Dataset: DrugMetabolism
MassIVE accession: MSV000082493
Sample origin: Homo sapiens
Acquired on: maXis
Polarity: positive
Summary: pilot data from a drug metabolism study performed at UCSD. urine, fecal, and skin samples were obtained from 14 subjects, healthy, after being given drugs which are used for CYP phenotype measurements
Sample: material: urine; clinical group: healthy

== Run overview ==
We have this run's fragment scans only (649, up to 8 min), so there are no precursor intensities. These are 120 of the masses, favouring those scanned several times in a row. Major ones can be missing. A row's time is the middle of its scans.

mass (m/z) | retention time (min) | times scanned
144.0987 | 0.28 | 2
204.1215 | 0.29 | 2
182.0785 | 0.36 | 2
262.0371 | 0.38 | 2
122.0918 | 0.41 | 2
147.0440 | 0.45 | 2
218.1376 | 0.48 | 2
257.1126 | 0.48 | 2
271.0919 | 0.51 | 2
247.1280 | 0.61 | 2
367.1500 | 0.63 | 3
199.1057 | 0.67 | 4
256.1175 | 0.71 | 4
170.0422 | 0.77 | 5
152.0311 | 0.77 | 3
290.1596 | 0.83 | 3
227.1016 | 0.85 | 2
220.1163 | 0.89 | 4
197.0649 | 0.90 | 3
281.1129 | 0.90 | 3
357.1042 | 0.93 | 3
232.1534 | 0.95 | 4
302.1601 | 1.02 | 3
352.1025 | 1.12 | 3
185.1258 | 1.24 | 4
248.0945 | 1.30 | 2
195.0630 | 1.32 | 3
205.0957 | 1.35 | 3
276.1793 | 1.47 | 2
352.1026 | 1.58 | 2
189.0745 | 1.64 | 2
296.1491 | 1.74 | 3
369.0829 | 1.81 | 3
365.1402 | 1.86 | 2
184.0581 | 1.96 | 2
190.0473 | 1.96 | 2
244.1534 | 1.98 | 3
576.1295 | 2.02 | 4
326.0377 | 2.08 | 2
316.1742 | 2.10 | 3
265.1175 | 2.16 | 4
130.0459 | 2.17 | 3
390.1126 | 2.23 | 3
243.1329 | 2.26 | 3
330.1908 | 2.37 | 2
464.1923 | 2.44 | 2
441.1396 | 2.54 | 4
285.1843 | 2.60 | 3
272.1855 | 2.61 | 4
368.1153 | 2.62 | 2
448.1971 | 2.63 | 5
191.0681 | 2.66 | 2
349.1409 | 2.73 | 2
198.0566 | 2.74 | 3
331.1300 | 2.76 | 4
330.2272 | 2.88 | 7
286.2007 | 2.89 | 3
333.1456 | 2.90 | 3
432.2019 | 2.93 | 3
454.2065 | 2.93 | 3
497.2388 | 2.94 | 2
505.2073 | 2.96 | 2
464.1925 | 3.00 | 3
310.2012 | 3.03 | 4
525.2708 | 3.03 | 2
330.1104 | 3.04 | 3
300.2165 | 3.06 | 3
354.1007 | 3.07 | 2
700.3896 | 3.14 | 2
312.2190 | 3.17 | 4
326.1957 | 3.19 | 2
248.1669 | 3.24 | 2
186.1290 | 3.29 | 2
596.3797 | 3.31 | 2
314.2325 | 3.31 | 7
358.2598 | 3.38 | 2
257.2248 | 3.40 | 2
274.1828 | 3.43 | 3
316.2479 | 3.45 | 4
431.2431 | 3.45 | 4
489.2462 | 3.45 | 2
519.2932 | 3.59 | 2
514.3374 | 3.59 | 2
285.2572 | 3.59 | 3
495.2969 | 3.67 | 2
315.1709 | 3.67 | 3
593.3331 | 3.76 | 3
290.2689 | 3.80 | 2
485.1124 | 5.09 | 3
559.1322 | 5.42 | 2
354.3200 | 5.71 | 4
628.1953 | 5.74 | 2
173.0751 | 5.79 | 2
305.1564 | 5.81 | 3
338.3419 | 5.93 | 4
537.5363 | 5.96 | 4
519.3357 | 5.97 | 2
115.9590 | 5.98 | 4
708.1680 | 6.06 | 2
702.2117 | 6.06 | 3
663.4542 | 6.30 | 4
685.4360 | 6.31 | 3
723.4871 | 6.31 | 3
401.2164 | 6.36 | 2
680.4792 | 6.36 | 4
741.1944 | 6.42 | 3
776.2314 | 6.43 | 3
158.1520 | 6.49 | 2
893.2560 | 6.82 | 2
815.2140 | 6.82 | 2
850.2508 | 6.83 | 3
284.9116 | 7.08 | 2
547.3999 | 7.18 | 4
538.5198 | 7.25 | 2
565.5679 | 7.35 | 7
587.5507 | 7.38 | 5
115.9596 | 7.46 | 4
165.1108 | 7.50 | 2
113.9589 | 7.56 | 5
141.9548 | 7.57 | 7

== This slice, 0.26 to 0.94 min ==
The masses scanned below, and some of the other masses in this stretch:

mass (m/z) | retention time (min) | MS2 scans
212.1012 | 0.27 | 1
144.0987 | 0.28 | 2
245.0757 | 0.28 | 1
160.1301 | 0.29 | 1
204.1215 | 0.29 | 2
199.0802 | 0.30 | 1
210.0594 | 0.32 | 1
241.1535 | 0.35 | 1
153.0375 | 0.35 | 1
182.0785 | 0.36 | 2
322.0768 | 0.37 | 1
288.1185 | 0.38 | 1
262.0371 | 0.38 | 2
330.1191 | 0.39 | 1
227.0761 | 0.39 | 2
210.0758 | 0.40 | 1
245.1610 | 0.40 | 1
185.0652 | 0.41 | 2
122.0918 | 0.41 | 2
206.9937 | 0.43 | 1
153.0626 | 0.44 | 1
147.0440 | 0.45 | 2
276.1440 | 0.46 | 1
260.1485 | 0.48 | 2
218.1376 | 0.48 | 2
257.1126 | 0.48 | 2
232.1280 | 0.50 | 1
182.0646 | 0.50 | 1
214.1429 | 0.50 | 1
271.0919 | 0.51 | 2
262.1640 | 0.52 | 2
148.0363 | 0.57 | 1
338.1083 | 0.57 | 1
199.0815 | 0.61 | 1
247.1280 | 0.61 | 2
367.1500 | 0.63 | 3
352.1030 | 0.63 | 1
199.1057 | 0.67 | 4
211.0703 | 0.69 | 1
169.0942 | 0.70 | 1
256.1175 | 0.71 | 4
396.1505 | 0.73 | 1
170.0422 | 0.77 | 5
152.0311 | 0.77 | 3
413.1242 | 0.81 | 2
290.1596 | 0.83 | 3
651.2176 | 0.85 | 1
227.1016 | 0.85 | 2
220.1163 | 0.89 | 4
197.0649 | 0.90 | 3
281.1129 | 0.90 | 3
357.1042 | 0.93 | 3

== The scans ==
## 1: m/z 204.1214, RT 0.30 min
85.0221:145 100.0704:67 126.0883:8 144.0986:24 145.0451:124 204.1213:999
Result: Best ion formula, uncertain: C9H18NO4+.

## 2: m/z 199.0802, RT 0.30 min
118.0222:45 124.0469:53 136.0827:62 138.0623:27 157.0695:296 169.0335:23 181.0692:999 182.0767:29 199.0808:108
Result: Best ion formula, uncertain: C7H11N4O3+. A better scan would help confirm this.

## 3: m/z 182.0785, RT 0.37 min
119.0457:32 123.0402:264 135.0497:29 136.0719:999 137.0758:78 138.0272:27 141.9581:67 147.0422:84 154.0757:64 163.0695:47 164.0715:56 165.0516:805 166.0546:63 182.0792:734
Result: Best ion formula, uncertain: C7H13NNaO3+. A better scan would help confirm this.
Fragment ions: 123.0402 = C5H8NaO2+ (loss of C2H5NO); 136.0719 = C6H11NNaO+ (loss of CH2O2); 165.0516 = C7H10NaO3+ (loss of NH3); 182.0792 = C7H13NNaO3+ (precursor)

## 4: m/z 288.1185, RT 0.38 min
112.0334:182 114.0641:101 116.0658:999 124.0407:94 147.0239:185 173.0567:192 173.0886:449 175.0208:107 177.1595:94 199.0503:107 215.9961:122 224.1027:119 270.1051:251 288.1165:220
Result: Best ion formula, uncertain: C11H18N3O6+.

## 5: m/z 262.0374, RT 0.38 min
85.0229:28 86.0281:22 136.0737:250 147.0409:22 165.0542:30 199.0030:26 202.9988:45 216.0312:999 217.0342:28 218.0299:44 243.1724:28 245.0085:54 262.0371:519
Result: [M+H]+ of C9H11NO6S, probably tyrosine O-sulfate, NC(Cc1ccc(OS(=O)(=O)O)cc1)C(=O)O.
Candidates for C9H11NO6S [M+H]+, with the chance of each: tyrosine O-sulfate, NC(Cc1ccc(OS(=O)(=O)O)cc1)C(=O)O: 0.72; something else: 0.28
Fragment ions: 136.0737 = C8H10NO+ tyrosine immonium; 202.9988 = C7H7O5S+ (loss of C2H5NO); 216.0312 = C8H10NO4S+ (loss of CH2O2); 245.0085 = C9H9O6S+ (loss of NH3); 262.0371 = C9H12NO6S+ (precursor)

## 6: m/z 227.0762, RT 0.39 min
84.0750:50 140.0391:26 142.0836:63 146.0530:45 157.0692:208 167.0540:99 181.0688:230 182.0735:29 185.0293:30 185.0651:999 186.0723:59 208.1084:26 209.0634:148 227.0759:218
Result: Ion C8H11N4O4+, likely [M+H]+ of C8H10N4O4; structure open. A better scan would help confirm this.
Candidates for C8H10N4O4 [M+H]+, with the chance of each: 5-Acetylamino-6-formylamino-3-methyluracil, CC(=O)Nc1c(NC=O)[nH]c(=O)n(C)c1=O: 0.38; CC(=O)N1C(=O)NC2NC(=O)N(C(C)=O)C21: 0.06; CC(=O)N1C(=O)NC2C1NC(=O)N2C(C)=O: 0.04; something else: 0.52
Fragment ions: 167.0540 = C6H7N4O2+ (loss of C2H4O2); 185.0651 = C6H9N4O3+ (loss of C2H2O); 227.0759 = C8H11N4O4+ (precursor)

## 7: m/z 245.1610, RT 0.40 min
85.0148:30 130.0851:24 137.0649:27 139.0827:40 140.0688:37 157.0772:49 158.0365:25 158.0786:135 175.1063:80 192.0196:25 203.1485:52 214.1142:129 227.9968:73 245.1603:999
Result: Best ion formula, uncertain: C10H21N4O3+. This spectrum alone may not be enough to confirm it.

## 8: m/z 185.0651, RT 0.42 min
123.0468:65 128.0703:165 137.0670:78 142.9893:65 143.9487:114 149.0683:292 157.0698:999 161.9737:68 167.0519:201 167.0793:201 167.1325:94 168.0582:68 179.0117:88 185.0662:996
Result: Ion C6H9N4O3+, likely [M+H]+ of C6H8N4O3; structure open. A better scan would help confirm this.
Candidates for C6H8N4O3 [M+H]+, with the chance of each: N-(6-amino-3-methyl-2,4-dioxo-1H-pyrimidin-5-yl)formamide, Cn1c(=O)[nH]c(N)c(NC=O)c1=O: 0.15; 2-hydroxy-1-methyl-2,3,7,9-tetrahydropurine-6,8-dione, CN1C(=O)c2[nH]c(=O)[nH]c2NC1O: 0.10; Cn1c(=O)[nH]c(NC=O)c(N)c1=O (in silico): 0.04; something else: 0.71
Fragment ions: 157.0698 = C5H9N4O2+ (loss of CO); 185.0662 = C6H9N4O3+ (precursor)

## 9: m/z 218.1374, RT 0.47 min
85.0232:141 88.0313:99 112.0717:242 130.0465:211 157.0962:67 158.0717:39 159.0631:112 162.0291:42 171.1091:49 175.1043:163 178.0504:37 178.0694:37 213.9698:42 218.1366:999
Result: Best ion formula, uncertain: C10H20NO4+.

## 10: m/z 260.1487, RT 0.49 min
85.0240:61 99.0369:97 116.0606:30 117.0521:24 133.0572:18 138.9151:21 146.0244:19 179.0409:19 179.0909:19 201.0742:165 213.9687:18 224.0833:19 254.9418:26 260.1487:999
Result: Best ion formula, uncertain: C12H22NO5+. A better scan would help confirm this.

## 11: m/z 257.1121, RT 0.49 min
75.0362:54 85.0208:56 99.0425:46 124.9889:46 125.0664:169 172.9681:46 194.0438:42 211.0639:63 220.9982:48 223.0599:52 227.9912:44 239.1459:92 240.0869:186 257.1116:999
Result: Best ion formula, uncertain: C11H17N2O5+. A better scan would help confirm this.

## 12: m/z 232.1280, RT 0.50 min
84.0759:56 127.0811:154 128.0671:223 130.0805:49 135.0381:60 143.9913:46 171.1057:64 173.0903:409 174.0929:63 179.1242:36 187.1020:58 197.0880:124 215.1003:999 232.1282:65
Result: [M+H]+ of C9H17N3O4; best candidate, uncertain: N-acetylhomocitrulline, CC(=O)NC(CCCCNC(N)=O)C(=O)O. Likely class: Carboxylic acids and derivatives.
Candidates, with the chance of each: N-acetylhomocitrulline, CC(=O)NC(CCCCNC(N)=O)C(=O)O as [M+H]+: 0.54; N-[4-(2,5-dioxo-1,3-oxazolidin-4-yl)butyl]acetamide, CC(=O)NCCCCC1NC(=O)OC1=O as [M+NH4]+: 0.04; (5-acetamido-6-amino-6-oxohexyl)carbamic acid, CC(=O)NC(CCCCNC(=O)O)C(N)=O as [M+H]+: 0.03; something else: 0.39
Fragment ions: 135.0381 = C3H7N2O4+ (loss of C6H11N); 173.0903 = C7H13N2O3+ (loss of C2H5NO); 215.1003 = C9H15N2O4+ (loss of NH3); 232.1282 = C9H18N3O4+ (precursor)

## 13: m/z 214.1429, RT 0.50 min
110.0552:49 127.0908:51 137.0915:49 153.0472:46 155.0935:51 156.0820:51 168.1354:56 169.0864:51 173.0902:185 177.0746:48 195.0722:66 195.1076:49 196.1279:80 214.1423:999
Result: Best ion formula, uncertain: C11H20NO3+. This spectrum alone may not be enough to confirm it.

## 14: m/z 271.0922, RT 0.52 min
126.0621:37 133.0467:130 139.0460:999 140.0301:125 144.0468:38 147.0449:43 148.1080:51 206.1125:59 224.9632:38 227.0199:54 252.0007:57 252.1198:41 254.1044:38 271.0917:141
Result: Ion C11H15N2O6+, likely [M+H]+ of C11H14N2O6; structure open. A better scan would help confirm this.
Candidates for C11H14N2O6 [M+H]+, with the chance of each: 1 Beta-ribofuranosylpyridin-4-one 3-carboxamide, NC(=O)c1cn(C2OC(CO)C(O)C2O)ccc1=O: 0.13; NC(=O)c1cccn(C2OC(CO)C(O)C2O)c1=O: 0.05; something else: 0.82
Fragment ions: 147.0449 = C9H7O2+; 271.0917 = C11H15N2O6+ (precursor)

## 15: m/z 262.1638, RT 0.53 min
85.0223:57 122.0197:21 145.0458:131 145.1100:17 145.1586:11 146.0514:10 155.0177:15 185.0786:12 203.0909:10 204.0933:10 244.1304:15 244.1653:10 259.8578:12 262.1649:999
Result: Ion C12H24NO5+, likely [M+H]+ of C12H23NO5; structure open.

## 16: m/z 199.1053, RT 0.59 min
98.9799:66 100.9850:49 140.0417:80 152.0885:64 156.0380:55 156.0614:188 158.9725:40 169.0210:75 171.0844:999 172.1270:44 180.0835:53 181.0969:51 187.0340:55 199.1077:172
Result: Best ion formula, uncertain: C9H15N2O3+. A better scan would help confirm this. Some main peaks are unassigned, so the spectrum may be mixed.

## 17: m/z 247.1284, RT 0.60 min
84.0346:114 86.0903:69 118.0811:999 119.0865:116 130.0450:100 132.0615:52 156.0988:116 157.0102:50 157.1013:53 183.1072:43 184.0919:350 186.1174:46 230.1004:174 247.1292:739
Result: Ion formula C10H19N2O5+; adduct and structure open. Some main peaks are unassigned, so the spectrum may be mixed.

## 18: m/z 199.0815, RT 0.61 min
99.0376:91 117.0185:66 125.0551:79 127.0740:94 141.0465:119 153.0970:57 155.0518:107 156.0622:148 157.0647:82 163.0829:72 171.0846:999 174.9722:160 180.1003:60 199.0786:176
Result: Ion formula C7H11N4O3+; adduct and structure open. A better scan would help confirm this.

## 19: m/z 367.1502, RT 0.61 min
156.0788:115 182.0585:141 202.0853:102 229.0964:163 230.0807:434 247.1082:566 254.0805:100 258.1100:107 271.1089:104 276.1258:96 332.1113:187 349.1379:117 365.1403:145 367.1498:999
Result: [M+H]+ of C17H22N2O7; a weak lead is Tryptophan 2-C-mannoside, NC(Cc1c(C2OC(CO)C(O)C(O)C2O)[nH]c2ccccc12)C(=O)O or something close to it.
Candidates for C17H22N2O7 [M+H]+, with the chance of each: Tryptophan 2-C-mannoside, NC(Cc1c(C2OC(CO)C(O)C(O)C2O)[nH]c2ccccc12)C(=O)O: 0.40; O=C(O)C1Cc2c([nH]c3ccccc23)C(C(O)C(O)C(O)C(O)CO)N1: 0.09; something else: 0.51
Fragment ions: 156.0788 = C11H10N+; 182.0585 = C12H8NO+; 202.0853 = C12H12NO2+; 229.0964 = C13H13N2O2+; 230.0807 = C13H12NO3+; 247.1082 = C13H15N2O3+; 254.0805 = C15H12NO3+; 258.1100 = C15H16NO3+; 271.1089 = C15H15N2O3+; 332.1113 = C17H18NO6+ (loss of H2O + NH3); 349.1379 = C17H21N2O6+ (loss of H2O); 367.1498 = C17H23N2O7+ (precursor)

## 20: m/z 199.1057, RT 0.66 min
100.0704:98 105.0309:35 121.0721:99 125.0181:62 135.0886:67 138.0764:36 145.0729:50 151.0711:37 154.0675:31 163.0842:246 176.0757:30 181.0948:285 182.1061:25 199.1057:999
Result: Ion C9H15N2O3+, likely [M+H]+ of C9H14N2O3; structure open. A better scan would help confirm this.
Candidates for C9H14N2O3 [M+H]+, with the chance of each: 2-Methyl-3-(2',3',4'-trihydroxybutyl)pyrazine, Cc1nccnc1CC(O)C(O)CO: 0.44; 4-(6-methylpyrazin-2-yl)butane-1,2,3-triol, Cc1cncc(CC(O)C(O)CO)n1: 0.17; something else: 0.39
Fragment ions: 163.0842 = C9H11N2O+ (loss of 2 H2O); 181.0948 = C9H13N2O2+ (loss of H2O); 199.1057 = C9H15N2O3+ (precursor)

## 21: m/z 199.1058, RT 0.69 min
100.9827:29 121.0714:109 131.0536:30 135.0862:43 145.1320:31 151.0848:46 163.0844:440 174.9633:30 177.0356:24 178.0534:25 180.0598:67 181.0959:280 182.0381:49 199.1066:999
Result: Ion C9H15N2O3+, likely [M+H]+ of C9H14N2O3; structure open. A better scan would help confirm this.
Candidates for C9H14N2O3 [M+H]+, with the chance of each: 2-Methyl-3-(2',3',4'-trihydroxybutyl)pyrazine, Cc1nccnc1CC(O)C(O)CO: 0.44; 4-(6-methylpyrazin-2-yl)butane-1,2,3-triol, Cc1cncc(CC(O)C(O)CO)n1: 0.17; something else: 0.39
Fragment ions: 151.0848 = C8H11N2O+ (loss of CH4O2); 163.0844 = C9H11N2O+ (loss of 2 H2O); 181.0959 = C9H13N2O2+ (loss of H2O); 199.1066 = C9H15N2O3+ (precursor)

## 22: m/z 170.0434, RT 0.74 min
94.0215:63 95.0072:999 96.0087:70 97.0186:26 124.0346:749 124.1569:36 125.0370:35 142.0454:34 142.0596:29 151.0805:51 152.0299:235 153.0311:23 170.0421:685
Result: Best ion formula, uncertain: C7H8NO4+. A better scan would help confirm this.

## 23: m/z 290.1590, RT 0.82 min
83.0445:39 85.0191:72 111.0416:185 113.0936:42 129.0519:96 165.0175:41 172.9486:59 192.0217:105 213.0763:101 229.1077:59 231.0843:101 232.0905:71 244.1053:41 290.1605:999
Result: Ion formula C13H24NO6+; adduct and structure open. A better scan would help confirm this.

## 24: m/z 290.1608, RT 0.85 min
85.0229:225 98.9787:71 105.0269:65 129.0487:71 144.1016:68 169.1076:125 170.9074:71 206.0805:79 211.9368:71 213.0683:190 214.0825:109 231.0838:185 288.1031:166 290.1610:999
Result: Ion formula C13H24NO6+; adduct and structure open. A better scan would help confirm this.

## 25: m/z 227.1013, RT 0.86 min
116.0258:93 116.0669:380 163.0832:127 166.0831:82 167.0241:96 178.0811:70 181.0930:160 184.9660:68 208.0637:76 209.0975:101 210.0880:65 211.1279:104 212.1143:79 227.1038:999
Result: Ion formula C10H15N2O4+; adduct and structure open. A better scan would help confirm this.

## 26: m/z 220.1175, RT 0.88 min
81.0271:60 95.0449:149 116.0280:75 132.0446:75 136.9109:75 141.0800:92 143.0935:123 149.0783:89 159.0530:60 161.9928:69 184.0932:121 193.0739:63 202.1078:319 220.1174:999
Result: Ion formula C9H18NO5+; adduct and structure open. A better scan would help confirm this.

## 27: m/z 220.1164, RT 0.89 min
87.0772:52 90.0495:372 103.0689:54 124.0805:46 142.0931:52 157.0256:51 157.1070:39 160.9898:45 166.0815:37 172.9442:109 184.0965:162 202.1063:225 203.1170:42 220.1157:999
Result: Best ion formula, uncertain: C9H18NO5+.

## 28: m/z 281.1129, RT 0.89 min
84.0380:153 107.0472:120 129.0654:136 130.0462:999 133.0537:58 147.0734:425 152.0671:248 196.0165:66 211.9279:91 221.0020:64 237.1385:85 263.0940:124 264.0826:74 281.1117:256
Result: Ion formula C13H17N2O5+; adduct and structure open. A better scan would help confirm this. Some main peaks are unassigned, so the spectrum may be mixed.

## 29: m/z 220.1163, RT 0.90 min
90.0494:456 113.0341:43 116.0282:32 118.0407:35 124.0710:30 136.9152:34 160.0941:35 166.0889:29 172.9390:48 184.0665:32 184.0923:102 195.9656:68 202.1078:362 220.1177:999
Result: Ion C9H18NO5+, likely [M+H]+ of C9H17NO5; structure open.

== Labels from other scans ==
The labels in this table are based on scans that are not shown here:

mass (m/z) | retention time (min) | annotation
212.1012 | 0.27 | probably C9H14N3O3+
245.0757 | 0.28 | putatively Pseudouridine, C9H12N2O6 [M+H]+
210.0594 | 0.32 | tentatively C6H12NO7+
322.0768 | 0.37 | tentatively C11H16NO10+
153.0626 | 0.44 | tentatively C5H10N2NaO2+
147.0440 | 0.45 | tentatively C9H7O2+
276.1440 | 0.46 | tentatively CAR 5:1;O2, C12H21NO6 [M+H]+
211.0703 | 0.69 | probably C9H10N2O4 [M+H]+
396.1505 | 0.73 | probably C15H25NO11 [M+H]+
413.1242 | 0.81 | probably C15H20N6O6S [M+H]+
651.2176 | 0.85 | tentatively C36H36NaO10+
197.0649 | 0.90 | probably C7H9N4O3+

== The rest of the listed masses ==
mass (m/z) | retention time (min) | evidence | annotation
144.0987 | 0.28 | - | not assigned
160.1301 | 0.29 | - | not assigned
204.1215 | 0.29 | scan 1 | tentatively C9H18NO4+
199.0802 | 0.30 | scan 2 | tentatively C7H11N4O3+
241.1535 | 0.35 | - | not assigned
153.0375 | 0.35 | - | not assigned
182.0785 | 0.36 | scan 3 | tentatively C7H13NNaO3+
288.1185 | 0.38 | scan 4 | tentatively C11H18N3O6+
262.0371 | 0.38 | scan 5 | likely tyrosine O-sulfate, C9H11NO6S [M+H]+
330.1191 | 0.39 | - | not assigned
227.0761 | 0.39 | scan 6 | probably C8H10N4O4 [M+H]+
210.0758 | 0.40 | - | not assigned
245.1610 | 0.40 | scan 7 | tentatively C10H21N4O3+
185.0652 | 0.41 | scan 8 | probably C6H8N4O3 [M+H]+
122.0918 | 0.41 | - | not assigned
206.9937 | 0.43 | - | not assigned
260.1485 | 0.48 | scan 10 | tentatively C12H22NO5+
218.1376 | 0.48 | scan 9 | tentatively C10H20NO4+
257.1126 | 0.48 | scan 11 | tentatively C11H17N2O5+
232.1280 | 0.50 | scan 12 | tentatively N-acetylhomocitrulline, C9H17N3O4 [M+H]+
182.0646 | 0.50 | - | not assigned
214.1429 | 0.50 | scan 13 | tentatively C11H20NO3+
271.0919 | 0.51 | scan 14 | probably C11H14N2O6 [M+H]+
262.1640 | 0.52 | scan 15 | probably C12H23NO5 [M+H]+
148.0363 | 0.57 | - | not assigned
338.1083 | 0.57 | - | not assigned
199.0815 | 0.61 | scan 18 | probably C7H11N4O3+
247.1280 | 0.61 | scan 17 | probably C10H19N2O5+ (the spectrum may be mixed)
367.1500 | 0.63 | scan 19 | tentatively Tryptophan 2-C-mannoside or an isomer, C17H22N2O7 [M+H]+
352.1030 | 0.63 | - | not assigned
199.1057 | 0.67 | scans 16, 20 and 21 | probably C9H14N2O3 [M+H]+
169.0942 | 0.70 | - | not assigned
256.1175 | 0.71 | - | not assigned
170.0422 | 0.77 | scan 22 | tentatively C7H8NO4+
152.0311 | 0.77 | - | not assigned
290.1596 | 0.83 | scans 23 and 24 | probably C13H24NO6+
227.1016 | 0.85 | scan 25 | probably C10H15N2O4+
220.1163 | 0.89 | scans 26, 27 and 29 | probably C9H17NO5 [M+H]+
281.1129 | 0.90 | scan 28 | probably C13H17N2O5+ (the spectrum may be mixed)
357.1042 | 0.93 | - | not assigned